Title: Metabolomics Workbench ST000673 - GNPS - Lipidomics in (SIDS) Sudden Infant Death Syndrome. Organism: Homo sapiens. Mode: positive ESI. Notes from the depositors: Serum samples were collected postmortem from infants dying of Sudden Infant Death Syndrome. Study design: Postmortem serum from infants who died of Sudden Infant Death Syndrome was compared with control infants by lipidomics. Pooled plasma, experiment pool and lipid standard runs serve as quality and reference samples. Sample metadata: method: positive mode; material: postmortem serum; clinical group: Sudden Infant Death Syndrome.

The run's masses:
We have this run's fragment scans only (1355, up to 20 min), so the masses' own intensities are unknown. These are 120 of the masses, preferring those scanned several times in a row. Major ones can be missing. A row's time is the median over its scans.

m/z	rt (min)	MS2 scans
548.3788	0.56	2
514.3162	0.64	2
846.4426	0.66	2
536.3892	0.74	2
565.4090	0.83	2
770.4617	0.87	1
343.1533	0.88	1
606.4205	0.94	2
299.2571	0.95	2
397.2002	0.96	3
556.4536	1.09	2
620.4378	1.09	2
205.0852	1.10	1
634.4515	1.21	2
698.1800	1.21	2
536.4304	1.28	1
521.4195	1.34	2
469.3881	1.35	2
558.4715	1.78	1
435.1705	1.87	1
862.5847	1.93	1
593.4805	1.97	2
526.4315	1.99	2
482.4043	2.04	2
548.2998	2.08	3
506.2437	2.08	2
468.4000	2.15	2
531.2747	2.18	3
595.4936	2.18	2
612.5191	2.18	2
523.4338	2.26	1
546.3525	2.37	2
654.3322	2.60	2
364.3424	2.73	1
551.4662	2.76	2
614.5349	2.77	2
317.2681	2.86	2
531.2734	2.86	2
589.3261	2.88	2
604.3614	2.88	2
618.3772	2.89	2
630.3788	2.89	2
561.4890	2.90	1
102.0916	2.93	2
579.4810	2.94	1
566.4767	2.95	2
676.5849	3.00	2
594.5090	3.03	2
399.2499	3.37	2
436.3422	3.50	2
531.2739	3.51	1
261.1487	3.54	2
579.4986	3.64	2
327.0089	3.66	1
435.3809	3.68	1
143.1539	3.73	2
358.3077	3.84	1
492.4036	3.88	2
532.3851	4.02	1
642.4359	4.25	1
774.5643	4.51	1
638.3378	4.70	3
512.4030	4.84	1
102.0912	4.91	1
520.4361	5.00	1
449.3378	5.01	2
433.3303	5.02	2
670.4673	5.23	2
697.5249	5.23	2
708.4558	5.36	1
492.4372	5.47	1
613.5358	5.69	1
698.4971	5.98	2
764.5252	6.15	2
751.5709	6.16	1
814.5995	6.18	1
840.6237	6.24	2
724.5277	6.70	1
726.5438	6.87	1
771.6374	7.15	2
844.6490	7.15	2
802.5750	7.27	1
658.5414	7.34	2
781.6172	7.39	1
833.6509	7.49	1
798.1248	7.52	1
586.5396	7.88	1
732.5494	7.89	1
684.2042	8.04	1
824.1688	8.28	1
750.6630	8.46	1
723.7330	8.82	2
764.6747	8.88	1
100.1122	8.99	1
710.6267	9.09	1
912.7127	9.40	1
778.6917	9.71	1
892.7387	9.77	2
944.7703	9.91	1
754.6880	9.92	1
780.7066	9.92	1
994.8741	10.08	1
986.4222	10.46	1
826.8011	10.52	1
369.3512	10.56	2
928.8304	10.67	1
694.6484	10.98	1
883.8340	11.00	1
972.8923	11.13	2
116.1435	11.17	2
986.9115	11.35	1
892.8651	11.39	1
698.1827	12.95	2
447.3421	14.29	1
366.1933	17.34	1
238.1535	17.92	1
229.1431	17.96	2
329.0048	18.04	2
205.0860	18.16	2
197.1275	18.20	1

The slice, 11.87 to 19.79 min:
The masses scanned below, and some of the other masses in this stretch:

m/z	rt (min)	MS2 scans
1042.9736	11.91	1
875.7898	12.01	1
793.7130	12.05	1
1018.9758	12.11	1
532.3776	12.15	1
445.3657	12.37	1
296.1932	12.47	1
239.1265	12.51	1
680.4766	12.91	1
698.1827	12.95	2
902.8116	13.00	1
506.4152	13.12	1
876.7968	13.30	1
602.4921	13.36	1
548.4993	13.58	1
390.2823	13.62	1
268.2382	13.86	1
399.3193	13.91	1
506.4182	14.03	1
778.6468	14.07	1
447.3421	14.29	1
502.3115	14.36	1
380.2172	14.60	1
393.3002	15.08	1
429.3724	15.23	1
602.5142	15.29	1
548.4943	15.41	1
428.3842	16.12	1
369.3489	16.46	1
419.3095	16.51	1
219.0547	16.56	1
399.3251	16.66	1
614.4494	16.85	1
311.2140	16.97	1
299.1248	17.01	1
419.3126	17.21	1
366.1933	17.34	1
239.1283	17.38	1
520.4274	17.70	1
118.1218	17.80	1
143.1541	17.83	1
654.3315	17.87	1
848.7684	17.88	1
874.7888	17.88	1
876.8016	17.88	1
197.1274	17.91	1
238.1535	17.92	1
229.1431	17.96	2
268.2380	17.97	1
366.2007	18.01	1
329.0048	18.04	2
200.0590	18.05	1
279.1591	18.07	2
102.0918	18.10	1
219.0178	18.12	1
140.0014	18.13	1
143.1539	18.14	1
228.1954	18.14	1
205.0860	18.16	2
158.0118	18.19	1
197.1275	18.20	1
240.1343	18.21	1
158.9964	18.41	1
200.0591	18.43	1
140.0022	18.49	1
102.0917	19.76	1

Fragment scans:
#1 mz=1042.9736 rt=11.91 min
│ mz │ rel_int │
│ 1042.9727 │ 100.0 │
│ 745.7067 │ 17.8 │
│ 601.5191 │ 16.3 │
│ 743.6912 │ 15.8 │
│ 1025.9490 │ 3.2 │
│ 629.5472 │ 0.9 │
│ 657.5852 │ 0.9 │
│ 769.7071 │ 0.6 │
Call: Ion formula probably C67H128NO6+.
Assigned peaks:
1042.9727: C67H128NO6+ (precursor)
1025.9490: C67H125O6+
745.7067: C49H93O4+
743.6912: C49H91O4+
657.5852: C43H77O4+
601.5191: C39H69O4+

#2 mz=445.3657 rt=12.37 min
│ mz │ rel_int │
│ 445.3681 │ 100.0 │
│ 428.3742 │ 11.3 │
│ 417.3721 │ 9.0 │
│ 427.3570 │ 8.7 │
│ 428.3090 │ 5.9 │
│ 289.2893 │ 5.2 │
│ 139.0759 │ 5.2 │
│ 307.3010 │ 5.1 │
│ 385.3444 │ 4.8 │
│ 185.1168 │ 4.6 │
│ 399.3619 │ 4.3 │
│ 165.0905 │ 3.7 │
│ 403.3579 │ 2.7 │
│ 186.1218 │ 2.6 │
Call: Ion formula probably C29H49O3+. Estimated probability 0.75.
Possible structures for C29H48O3 [M+H]+ (probability):
Cc1c(C)c2c(c(C)c1O)CC(=O)C(C)(CCCC(C)CCCC(C)CCCC(C)C)O2: 7%
Cc1c(C)c2c(c(C=O)c1O)CCC(C)(CCCC(C)CCCC(C)CCCC(C)C)O2: 6%
Cc1c(C)c2c(c(C)c1O)C(=O)CC(C)(CCCC(C)CCCC(C)CCCC(C)C)O2: 4%
none of these: 83%
Assigned peaks:
445.3681: C29H49O3+ (precursor)
427.3570: C29H47O2+
417.3721: C28H49O2+
403.3579: C27H47O2+
399.3619: C28H47O+
307.3010: C21H39O+
289.2893: C21H37+
185.1168: C10H17O3+
165.0905: C10H13O2+
139.0759: C8H11O2+

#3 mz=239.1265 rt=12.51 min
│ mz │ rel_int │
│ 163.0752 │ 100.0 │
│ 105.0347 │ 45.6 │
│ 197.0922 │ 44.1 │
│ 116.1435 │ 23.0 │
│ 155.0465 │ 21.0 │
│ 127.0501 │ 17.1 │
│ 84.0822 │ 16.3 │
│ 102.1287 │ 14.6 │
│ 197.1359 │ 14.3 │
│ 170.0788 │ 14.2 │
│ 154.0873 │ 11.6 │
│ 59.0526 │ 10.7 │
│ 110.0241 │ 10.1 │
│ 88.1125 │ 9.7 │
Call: Fragments with one fitting formula: 102.1287 C6H16N+, 88.1125 C5H14N+.

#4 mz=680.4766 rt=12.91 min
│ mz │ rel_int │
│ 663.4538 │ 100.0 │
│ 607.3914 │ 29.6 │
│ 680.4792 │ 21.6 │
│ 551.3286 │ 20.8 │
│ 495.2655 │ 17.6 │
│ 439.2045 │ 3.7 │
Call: Likely Tris(2,4-di-tert-butylphenyl)phosphate, CC(C)(C)c1ccc(OP(=O)(Oc2ccc(C(C)(C)C)cc2C(C)(C)C)Oc2ccc(C(C)(C)C)cc2C(C)(C)C)c(C(C)(C)C)c1 or a close isomer (C42H63O4P, [M+NH4]+). Estimated probability 0.78. Class: Organic phosphoric acids and derivatives.
Possible structures for C42H63O4P [M+NH4]+ (probability):
Tris(2,4-di-tert-butylphenyl)phosphate, CC(C)(C)c1ccc(OP(=O)(Oc2ccc(C(C)(C)C)cc2C(C)(C)C)Oc2ccc(C(C)(C)C)cc2C(C)(C)C)c(C(C)(C)C)c1: 36%
tris(3,5-ditert-butylphenyl) phosphate, CC(C)(C)c1cc(OP(=O)(Oc2cc(C(C)(C)C)cc(C(C)(C)C)c2)Oc2cc(C(C)(C)C)cc(C(C)(C)C)c2)cc(C(C)(C)C)c1: 4%
none of these: 60%
Assigned peaks:
680.4792: C42H67NO4P+ (precursor)
663.4538: C42H64O4P+
607.3914: C38H56O4P+
551.3286: C34H48O4P+
495.2655: C30H40O4P+

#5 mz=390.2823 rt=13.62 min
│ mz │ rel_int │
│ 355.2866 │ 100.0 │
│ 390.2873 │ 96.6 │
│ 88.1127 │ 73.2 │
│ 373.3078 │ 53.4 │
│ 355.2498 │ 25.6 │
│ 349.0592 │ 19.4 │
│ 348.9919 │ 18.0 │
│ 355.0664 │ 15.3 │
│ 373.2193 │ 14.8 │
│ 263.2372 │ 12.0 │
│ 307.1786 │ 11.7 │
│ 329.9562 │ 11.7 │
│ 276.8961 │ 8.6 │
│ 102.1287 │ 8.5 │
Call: Fragments with one fitting formula: 102.1287 C6H16N+, 88.1127 C5H14N+.

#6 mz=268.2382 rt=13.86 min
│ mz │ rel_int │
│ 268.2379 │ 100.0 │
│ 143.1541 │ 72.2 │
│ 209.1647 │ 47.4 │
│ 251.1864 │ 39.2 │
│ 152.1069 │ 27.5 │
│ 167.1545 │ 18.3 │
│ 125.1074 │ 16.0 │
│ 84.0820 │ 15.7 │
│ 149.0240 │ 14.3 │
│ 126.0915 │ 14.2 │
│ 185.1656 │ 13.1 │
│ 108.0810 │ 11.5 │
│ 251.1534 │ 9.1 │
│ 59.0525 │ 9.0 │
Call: Precursor loses C3H9N to 209.1647. Fragments with one fitting formula: 167.1545 C10H19N2+, 143.1541 C8H19N2+, 125.1074 C7H13N2+, 108.0810 C7H10N+.

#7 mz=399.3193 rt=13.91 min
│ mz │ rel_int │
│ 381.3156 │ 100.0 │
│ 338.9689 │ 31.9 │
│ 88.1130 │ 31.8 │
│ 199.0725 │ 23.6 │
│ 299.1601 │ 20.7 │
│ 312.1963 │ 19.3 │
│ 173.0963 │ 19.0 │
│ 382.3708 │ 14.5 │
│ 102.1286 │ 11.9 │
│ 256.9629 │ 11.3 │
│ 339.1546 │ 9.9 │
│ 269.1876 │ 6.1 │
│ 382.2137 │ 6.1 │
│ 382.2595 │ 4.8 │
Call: Fragments with one fitting formula: 102.1286 C6H16N+, 88.1130 C5H14N+.

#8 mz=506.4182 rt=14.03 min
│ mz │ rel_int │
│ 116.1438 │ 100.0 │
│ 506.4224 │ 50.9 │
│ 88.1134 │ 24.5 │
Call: Fragments with one fitting formula: 116.1438 C7H18N+. Ranked ion formulas (unconfirmed): C31H56NO4+, score 0.27.

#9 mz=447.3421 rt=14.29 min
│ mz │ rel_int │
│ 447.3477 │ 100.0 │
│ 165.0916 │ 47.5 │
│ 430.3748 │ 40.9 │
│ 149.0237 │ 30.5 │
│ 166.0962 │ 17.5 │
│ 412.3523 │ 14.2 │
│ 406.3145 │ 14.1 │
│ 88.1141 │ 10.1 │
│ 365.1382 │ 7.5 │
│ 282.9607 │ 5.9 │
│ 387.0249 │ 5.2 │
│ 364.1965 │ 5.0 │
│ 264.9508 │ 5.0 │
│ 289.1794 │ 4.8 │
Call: No confident match or formula.

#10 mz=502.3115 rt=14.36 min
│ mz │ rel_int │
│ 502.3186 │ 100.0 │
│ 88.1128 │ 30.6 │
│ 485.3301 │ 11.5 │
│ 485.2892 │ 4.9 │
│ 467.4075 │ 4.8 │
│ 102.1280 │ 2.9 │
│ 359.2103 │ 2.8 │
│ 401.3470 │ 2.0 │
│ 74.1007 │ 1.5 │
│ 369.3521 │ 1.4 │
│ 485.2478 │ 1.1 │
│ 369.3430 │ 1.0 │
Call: Fragments with one fitting formula: 102.1280 C6H16N+, 88.1128 C5H14N+.

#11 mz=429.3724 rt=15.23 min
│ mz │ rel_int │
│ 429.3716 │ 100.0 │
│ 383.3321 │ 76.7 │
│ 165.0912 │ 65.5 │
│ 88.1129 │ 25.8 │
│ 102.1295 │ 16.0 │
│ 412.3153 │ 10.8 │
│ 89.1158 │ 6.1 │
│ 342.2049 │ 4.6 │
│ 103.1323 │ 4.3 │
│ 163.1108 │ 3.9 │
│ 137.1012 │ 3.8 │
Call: Ion formula probably C29H49O2+. This spectrum alone may not be enough to confirm it. Estimated probability 0.62.
Possible structures for C29H48O2 [M+H]+ (probability):
CCC(CCC(C)C1CCC2C3C(=O)C=C4CC(O)CCC4(C)C3CCC12C)C(C)C: 19%
Stigmastane-3,6-dione, CCC(CCC(C)C1CCC2C3CC(=O)C4CC(=O)CCC4(C)C3CCC12C)C(C)C: 3%
CCC(CCC(C)C1CCC2C3C(C=O)=C4CC(O)CCC4(C)C3CCC12C)C(C)C: 3%
none of these: 75%
Assigned peaks:
429.3716: C29H49O2+ (precursor)
383.3321: C27H43O+
165.0912: C10H13O2+

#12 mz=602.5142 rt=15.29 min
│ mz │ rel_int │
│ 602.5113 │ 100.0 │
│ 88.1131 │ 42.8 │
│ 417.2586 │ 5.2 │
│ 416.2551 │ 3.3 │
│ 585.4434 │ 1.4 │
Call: Fragments with one fitting formula: 88.1131 C5H14N+. Ranked ion formulas (unconfirmed): C38H68NO4+, score 0.55.

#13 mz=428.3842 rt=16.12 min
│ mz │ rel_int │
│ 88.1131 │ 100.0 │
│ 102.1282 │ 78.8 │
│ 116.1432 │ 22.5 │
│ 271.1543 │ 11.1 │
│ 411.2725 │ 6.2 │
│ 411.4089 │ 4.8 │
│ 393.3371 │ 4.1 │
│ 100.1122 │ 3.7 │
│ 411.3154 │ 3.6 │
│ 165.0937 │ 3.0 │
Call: Fragments with one fitting formula: 116.1432 C7H18N+, 102.1282 C6H16N+, 88.1131 C5H14N+. Ranked ion formulas (unconfirmed): C24H50N3O3+, score 0.45.

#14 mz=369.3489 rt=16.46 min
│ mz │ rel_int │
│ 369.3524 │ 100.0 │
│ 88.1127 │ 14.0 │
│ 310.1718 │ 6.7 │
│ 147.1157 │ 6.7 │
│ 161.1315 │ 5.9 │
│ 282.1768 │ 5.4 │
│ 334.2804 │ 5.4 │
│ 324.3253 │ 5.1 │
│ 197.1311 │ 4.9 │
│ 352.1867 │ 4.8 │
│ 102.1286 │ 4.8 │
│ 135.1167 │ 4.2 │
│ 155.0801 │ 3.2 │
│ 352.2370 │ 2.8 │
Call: Fragments with one fitting formula: 135.1167 C10H15+, 102.1286 C6H16N+, 88.1127 C5H14N+.

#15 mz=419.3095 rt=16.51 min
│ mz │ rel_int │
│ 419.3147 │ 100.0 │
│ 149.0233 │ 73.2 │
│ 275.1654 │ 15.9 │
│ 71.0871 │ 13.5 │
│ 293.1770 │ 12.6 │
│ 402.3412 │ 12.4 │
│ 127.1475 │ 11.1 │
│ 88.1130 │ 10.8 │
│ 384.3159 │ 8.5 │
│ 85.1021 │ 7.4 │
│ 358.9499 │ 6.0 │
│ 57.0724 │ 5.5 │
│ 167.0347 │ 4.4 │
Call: Fragments with one fitting formula: 127.1475 C9H19+, 88.1130 C5H14N+, 85.1021 C6H13+.

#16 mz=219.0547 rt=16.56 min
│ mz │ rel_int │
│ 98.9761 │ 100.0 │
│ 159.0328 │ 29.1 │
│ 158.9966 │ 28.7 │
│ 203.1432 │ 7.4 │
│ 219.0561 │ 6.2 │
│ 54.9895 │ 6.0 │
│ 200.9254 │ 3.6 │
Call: Likely metal adduct ion. Estimated probability 0.60.

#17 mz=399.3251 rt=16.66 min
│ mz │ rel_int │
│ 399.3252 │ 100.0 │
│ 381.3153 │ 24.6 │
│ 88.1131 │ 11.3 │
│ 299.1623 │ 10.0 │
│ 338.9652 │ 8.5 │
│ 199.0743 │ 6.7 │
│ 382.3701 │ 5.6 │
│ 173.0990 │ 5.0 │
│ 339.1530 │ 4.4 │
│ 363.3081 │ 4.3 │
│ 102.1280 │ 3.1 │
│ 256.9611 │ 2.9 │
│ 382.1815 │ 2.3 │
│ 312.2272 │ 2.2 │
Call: Ion formula probably C27H43O2+.

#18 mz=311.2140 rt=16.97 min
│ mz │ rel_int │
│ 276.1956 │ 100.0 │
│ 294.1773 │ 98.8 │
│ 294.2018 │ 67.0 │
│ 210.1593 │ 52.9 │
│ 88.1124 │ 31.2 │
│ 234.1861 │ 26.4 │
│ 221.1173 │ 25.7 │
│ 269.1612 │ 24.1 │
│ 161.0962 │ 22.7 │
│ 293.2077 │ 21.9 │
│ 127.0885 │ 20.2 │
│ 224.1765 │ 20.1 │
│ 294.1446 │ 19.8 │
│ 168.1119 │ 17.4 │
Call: Fragments with one fitting formula: 88.1124 C5H14N+.

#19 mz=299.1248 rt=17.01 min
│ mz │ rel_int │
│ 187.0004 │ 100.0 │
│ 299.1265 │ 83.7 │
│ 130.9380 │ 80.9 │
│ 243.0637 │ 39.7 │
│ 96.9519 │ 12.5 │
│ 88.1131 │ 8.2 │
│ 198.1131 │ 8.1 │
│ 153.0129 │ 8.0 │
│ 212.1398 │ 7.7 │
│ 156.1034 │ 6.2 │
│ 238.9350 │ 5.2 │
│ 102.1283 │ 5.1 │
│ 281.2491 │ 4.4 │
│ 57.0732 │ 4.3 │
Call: Precursor loses C4H8 to 243.0637. Fragments with one fitting formula: 102.1283 C6H16N+, 88.1131 C5H14N+.

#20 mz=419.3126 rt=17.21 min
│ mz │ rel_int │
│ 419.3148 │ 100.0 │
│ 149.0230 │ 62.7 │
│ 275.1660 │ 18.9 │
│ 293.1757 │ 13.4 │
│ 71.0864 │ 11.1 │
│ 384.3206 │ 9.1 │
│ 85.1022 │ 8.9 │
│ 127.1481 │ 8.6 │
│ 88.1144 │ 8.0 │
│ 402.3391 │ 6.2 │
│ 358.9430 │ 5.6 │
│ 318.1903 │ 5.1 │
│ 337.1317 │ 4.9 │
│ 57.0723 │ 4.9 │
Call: Tentatively Diisononyl phthalate, CC(C)CCCCCCOC(=O)c1ccccc1C(=O)OCCCCCCC(C)C or a related isomer (C26H42O4, [M+H]+). Estimated probability 0.67. Class: Benzene and substituted derivatives. This scan alone may not settle the call.
Assigned peaks:
419.3148: C26H43O4+ (precursor)
293.1757: C17H25O4+
275.1660: C17H23O3+
149.0230: C8H5O3+
127.1481: C9H19+
85.1022: C6H13+
71.0864: C5H11+

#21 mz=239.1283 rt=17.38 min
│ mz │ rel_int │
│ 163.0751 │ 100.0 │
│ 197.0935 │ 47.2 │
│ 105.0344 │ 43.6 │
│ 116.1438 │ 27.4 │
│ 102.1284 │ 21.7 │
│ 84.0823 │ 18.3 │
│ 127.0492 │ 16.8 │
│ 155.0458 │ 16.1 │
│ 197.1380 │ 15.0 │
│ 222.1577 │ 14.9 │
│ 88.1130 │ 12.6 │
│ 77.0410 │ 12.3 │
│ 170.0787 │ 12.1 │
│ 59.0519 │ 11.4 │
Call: Fragments with one fitting formula: 102.1284 C6H16N+, 88.1130 C5H14N+.

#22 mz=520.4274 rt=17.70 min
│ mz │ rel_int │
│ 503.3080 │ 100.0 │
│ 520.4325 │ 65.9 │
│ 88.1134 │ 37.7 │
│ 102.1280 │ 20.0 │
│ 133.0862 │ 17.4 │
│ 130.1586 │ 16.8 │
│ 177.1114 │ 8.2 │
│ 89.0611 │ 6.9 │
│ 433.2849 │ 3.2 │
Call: Fragments with one fitting formula: 130.1586 C8H20N+, 102.1280 C6H16N+.

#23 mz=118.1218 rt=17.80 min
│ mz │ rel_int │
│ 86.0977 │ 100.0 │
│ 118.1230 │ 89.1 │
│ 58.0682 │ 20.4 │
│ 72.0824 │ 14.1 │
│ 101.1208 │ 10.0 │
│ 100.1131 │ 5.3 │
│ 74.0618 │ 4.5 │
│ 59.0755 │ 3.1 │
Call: Ion formula probably C6H16NO+. This ion alone may not settle the call.

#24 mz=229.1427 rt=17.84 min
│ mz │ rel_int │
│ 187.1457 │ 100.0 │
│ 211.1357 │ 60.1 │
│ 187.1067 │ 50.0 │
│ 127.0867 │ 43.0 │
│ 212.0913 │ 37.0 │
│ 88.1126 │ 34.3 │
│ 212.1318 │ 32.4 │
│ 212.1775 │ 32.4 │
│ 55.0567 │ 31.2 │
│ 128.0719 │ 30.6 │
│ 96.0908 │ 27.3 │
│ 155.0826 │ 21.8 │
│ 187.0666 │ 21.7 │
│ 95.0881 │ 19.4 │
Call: Fragments with one fitting formula: 88.1126 C5H14N+.

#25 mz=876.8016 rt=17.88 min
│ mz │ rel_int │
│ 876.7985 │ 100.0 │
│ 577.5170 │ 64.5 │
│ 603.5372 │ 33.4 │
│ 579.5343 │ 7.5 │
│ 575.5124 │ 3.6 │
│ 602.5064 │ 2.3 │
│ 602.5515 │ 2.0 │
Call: Lipid: TG 52:2 (C55H102O6, [M+NH4]+). Only the total of carbons and double bonds is known.
Assigned peaks:
876.7985: C55H106NO6+ (precursor)
603.5372: C39H71O4+
579.5343: C37H71O4+
577.5170: C37H69O4+

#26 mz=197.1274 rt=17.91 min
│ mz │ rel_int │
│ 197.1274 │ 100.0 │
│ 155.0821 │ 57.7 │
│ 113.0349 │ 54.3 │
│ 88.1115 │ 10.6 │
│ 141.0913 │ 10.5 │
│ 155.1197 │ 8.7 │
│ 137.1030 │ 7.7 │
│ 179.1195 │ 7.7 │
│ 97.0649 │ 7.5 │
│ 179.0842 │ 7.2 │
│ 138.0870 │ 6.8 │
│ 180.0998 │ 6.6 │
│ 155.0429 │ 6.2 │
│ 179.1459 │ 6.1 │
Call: Ion formula probably C10H17N2O2+. Estimated probability 0.52.
Assigned peaks:
197.1274: C10H17N2O2+ (precursor)
155.0821: C7H11N2O2+
141.0913: C8H13O2+
113.0349: C4H5N2O2+
97.0649: C6H9O+
88.1115: C5H14N+

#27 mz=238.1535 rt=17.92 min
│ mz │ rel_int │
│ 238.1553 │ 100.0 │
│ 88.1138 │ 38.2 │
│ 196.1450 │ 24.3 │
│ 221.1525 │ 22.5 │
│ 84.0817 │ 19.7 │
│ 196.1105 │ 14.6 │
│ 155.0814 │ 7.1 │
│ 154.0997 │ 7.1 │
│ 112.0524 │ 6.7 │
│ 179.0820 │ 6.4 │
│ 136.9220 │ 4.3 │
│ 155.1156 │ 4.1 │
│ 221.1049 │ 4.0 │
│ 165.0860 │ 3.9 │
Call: Fragments with one fitting formula: 84.0817 C5H10N+.

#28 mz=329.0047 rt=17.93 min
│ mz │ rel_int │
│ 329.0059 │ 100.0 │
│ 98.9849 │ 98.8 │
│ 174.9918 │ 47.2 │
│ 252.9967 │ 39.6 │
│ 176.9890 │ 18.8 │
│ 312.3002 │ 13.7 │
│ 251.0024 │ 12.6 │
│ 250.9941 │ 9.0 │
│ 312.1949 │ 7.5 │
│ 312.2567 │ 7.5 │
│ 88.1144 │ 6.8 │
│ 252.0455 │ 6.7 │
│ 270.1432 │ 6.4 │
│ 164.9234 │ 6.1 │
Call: Ranked ion formulas (unconfirmed): C7H15KO10P+, score 0.10. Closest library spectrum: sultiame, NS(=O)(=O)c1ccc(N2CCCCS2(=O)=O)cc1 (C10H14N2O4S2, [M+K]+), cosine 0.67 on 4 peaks; too weak to name it.

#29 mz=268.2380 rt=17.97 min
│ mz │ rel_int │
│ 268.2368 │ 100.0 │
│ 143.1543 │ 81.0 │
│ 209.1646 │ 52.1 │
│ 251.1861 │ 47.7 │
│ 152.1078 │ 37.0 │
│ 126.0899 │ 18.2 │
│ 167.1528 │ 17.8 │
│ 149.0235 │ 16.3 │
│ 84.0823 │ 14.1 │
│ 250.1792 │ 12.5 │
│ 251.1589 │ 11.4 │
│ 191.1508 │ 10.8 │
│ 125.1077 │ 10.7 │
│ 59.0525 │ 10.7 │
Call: Precursor loses C3H9N to 209.1646. Fragments with one fitting formula: 152.1078 C9H14NO+, 143.1543 C8H19N2+, 125.1077 C7H13N2+.

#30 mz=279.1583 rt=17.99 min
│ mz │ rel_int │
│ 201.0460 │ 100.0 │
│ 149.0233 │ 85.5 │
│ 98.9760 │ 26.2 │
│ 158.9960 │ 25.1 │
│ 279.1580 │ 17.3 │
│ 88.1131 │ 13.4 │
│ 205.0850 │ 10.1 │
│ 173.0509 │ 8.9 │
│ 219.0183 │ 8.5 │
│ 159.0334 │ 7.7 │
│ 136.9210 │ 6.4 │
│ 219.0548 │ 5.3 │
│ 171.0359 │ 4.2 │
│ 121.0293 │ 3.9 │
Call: Likely calcium adduct ion: CaC10H27N2O4+. Estimated probability 0.73.

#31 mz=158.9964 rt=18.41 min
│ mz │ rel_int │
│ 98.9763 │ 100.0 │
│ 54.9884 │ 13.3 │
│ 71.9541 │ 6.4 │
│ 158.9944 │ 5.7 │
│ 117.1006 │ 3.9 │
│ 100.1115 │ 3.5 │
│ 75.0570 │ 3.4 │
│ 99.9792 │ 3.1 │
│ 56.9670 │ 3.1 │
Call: Likely inorganic or metal-containing ion. Estimated probability 0.80.

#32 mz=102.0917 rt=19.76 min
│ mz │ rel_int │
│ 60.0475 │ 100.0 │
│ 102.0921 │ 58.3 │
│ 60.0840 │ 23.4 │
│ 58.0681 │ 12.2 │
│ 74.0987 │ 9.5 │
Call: Ion formula probably C5H12NO+.

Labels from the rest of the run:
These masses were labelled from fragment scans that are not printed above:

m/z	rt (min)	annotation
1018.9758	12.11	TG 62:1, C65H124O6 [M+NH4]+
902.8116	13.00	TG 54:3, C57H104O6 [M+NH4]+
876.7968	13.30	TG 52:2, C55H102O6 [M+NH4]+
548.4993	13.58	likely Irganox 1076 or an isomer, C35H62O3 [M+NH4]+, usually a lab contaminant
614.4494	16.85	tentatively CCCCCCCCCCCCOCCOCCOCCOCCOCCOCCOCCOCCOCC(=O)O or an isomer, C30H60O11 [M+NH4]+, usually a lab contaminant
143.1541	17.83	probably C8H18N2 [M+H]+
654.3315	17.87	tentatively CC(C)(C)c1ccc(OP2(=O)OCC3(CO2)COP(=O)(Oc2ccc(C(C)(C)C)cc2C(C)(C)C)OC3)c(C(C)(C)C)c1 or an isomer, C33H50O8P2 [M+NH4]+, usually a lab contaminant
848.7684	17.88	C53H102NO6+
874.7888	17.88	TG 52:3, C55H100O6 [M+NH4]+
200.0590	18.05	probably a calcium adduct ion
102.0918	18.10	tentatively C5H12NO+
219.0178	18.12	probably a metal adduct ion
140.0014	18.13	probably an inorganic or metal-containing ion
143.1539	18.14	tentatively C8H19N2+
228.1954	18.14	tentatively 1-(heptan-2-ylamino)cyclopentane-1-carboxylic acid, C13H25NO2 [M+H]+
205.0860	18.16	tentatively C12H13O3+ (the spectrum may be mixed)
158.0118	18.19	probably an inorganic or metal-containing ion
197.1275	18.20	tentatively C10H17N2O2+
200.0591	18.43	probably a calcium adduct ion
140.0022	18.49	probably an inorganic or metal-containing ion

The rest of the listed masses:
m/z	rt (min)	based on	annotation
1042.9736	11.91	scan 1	tentatively C67H128NO6+
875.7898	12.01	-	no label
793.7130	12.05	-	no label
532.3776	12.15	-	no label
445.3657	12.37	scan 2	tentatively C29H49O3+
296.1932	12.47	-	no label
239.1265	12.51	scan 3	no label
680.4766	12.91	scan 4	likely Tris(2,4-di-tert-butylphenyl)phosphate or an isomer, C42H63O4P [M+NH4]+, usually a lab contaminant
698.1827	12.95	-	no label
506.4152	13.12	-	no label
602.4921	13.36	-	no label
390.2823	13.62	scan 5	no label
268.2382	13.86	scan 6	no label
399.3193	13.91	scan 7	no label
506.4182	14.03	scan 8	no label
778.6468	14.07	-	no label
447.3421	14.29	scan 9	no label
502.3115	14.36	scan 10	no label
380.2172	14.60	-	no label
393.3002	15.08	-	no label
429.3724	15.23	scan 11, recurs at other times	tentatively C29H49O2+ (perhaps background, or a peak's tail)
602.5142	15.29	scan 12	no label
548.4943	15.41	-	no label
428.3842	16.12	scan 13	no label
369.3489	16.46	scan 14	no label
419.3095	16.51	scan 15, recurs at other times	no label (perhaps background, or a peak's tail)
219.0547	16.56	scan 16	probably a metal adduct ion
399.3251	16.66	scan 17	tentatively C27H43O2+
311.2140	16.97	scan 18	no label
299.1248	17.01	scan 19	no label
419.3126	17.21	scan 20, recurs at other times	tentatively Diisononyl phthalate or an isomer, C26H42O4 [M+H]+, usually a lab contaminant (perhaps background, or a peak's tail)
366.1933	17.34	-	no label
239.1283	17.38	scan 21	no label
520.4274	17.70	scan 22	no label
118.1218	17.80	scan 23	tentatively C6H16NO+
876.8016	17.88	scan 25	TG 52:2, C55H102O6 [M+NH4]+
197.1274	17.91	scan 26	tentatively C10H17N2O2+
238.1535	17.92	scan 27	no label
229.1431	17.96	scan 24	no label
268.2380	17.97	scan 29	no label
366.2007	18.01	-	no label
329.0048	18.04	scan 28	no label
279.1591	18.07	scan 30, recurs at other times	probably a calcium adduct ion (perhaps background, or a peak's tail)
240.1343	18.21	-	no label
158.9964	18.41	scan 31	probably an inorganic or metal-containing ion
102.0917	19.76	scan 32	tentatively C5H12NO+